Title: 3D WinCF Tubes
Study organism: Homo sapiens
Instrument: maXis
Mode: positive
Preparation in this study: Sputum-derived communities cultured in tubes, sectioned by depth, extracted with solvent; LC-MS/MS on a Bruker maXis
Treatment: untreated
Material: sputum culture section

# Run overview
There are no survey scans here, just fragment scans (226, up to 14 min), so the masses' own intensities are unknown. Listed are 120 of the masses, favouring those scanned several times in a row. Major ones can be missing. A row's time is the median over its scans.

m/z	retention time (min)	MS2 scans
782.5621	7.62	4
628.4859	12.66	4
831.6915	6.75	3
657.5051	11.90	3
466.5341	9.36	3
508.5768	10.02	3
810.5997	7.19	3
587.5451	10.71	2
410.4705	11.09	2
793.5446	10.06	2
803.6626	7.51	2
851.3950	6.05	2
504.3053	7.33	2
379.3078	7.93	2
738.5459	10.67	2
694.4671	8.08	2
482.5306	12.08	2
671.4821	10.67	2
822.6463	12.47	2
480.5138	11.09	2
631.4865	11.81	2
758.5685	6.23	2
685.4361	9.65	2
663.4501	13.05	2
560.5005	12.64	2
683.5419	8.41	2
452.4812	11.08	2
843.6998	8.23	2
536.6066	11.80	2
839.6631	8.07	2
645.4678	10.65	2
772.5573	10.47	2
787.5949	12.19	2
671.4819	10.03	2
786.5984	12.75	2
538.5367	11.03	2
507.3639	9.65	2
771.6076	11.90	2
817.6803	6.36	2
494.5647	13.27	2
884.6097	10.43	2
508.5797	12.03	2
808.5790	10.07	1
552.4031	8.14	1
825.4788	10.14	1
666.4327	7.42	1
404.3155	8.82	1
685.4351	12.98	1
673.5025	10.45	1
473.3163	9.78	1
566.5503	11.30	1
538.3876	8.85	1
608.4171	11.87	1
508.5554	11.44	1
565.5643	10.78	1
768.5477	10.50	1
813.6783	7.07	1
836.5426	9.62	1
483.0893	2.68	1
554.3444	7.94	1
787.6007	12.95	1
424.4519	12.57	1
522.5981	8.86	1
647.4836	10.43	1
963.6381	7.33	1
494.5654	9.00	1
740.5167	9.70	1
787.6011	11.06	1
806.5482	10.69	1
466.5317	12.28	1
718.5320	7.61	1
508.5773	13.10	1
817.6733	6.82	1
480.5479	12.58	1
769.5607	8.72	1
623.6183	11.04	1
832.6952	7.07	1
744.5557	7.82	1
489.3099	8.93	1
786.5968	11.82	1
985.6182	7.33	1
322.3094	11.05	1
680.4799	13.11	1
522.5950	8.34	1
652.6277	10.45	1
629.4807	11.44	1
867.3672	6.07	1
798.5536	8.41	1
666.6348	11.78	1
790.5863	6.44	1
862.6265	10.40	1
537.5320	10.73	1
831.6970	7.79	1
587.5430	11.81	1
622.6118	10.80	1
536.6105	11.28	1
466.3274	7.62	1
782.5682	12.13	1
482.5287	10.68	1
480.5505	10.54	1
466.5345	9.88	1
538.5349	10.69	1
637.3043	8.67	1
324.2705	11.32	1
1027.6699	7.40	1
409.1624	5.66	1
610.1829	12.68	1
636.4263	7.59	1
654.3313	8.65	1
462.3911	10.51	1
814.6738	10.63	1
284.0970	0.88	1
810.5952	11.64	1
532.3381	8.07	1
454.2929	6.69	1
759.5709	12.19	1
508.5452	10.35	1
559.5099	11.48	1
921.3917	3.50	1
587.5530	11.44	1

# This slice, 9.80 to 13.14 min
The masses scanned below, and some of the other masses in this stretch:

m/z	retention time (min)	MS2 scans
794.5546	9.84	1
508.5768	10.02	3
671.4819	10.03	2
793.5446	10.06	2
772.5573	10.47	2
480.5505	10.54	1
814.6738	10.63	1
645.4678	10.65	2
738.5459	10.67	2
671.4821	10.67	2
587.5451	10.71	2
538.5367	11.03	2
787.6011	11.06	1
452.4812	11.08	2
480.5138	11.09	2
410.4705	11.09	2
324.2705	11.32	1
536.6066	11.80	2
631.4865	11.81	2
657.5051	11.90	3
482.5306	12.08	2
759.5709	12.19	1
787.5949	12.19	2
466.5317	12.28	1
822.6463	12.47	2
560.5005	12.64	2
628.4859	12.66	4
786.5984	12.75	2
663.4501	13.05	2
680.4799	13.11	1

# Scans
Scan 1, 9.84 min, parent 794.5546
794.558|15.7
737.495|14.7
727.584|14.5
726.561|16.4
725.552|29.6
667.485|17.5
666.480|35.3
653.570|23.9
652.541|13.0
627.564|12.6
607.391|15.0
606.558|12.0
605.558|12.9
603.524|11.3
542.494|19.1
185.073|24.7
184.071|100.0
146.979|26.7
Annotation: Tentative composition C44H78N2O8P+. What was isolated is the M+1 isotope of that ion.

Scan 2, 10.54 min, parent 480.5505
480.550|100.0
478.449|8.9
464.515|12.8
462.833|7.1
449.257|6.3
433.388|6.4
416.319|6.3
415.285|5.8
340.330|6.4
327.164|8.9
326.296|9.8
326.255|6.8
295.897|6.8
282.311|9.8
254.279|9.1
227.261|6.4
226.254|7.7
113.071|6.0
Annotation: Tentative composition C33H70N+.

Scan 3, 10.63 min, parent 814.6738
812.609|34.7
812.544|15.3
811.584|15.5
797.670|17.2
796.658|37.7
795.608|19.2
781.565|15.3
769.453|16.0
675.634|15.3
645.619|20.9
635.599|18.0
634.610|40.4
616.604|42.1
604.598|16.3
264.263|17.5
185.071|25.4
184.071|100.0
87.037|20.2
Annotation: Precursor loses H2O to 796.658, C6H12O6 to 634.610.

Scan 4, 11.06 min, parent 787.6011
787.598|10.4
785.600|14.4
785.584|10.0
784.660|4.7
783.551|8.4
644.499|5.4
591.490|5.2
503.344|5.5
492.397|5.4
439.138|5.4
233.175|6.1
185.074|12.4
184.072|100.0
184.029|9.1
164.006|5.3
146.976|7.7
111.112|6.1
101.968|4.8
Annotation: Tentative composition C44H85NO8P+. What was isolated is the M+1 isotope of that ion.

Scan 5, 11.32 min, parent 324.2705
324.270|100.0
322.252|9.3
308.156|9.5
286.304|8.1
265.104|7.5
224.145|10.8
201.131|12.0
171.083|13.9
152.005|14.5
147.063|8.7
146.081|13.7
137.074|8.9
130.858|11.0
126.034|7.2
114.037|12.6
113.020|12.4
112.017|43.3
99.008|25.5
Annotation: Small ions: 99.008 C4H3O3+.

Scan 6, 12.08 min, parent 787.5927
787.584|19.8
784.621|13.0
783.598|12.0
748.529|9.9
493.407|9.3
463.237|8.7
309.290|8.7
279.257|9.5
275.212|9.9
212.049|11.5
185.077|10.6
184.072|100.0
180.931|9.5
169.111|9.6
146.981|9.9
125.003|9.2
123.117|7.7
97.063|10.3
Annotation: Tentative composition C43H84N2O8P+.
Peak formulas, by exact mass:
- 309.290: C19H37N2O+
- 123.117: C9H15+

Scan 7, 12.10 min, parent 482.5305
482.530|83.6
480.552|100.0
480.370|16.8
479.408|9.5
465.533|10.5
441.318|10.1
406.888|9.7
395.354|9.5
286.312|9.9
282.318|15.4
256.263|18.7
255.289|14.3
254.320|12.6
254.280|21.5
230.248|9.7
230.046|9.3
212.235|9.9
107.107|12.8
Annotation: Tentative composition C32H68NO+. This scan alone may not settle the call.

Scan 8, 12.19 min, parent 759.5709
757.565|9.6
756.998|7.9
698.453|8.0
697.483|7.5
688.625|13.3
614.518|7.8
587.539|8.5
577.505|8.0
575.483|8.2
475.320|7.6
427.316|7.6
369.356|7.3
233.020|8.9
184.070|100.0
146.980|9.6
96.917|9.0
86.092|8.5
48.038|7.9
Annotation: Tentative composition C41H80N2O8P+. This scan alone may not settle the call.

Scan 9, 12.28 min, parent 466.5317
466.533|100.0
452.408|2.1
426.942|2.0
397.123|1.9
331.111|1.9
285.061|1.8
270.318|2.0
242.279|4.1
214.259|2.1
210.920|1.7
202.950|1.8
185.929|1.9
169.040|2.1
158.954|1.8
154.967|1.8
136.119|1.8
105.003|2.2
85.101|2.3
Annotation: Tentative composition C32H68N+. This scan alone may not settle the call.

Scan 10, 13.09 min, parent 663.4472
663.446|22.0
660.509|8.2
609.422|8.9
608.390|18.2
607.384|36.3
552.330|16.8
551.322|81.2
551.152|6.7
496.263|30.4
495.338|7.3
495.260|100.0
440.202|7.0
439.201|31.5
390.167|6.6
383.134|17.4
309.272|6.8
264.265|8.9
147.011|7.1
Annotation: Composition C42H64O4P+; not identified further. This scan alone may not settle the call.
Peak formulas, by exact mass:
- 663.446: precursor
- 607.384: C38H56O4P+ (loss of C4H8)
- 551.322: C34H48O4P+
- 495.260: C30H40O4P+
- 439.201: C26H32O4P+

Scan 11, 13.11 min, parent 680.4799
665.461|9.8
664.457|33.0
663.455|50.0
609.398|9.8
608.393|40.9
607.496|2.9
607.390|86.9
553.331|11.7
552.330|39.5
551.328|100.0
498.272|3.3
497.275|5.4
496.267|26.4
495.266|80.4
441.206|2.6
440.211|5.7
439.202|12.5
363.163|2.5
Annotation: [M+NH4]+ of C42H63O4P, probably Tris(2,4-di-tert-butylphenyl)phosphate, CC(C)(C)c1ccc(OP(=O)(Oc2ccc(C(C)(C)C)cc2C(C)(C)C)Oc2ccc(C(C)(C)C)cc2C(C)(C)C)c(C(C)(C)C)c1. Likely class: Organic phosphoric acids and derivatives.
Structure candidates for C42H63O4P [M+NH4]+, most likely first:
- Tris(2,4-di-tert-butylphenyl)phosphate, CC(C)(C)c1ccc(OP(=O)(Oc2ccc(C(C)(C)C)cc2C(C)(C)C)Oc2ccc(C(C)(C)C)cc2C(C)(C)C)c(C(C)(C)C)c1: 0.74
- other: 0.26
Peak formulas, by exact mass:
- 663.455: C42H64O4P+ (loss of NH3)
- 607.390: C38H56O4P+ (loss of C4H11N)
- 551.328: C34H48O4P+
- 495.266: C30H40O4P+
- 439.202: C26H32O4P+

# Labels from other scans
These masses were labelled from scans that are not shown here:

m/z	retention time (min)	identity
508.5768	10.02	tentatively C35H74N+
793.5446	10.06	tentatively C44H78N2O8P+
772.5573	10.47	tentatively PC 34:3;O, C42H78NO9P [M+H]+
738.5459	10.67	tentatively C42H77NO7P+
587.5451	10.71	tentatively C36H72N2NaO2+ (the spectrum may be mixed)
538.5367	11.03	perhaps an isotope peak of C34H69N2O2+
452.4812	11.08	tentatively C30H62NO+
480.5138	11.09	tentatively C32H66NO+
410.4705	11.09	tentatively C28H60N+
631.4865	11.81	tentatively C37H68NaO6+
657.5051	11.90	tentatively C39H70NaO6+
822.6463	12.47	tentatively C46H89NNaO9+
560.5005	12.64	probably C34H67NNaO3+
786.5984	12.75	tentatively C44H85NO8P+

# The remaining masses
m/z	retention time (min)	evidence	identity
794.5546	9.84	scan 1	perhaps an isotope peak of C44H78N2O8P+
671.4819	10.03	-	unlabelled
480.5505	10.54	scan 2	tentatively C33H70N+
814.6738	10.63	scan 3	unlabelled
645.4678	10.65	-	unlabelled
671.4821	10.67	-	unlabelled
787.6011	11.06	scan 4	perhaps an isotope peak of C44H85NO8P+
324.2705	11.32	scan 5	unlabelled
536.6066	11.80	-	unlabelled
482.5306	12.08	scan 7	tentatively C32H68NO+
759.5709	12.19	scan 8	tentatively C41H80N2O8P+
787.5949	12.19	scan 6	tentatively C43H84N2O8P+
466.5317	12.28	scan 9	tentatively C32H68N+
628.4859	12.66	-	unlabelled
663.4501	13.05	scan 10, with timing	probably [M+H]+ of the molecule that gives 680.4799 (likely Tris(2,4-di-tert-butylphenyl)phosphate), usually a lab contaminant
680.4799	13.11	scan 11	likely Tris(2,4-di-tert-butylphenyl)phosphate, C42H63O4P [M+NH4]+, usually a lab contaminant

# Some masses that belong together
- At 13.11 min, 2 masses probably come from one molecule, likely Tris(2,4-di-tert-butylphenyl)phosphate (C42H63O4P), usually a lab contaminant: 680.4799 [M+NH4]+ and 663.4501 [M+H]+.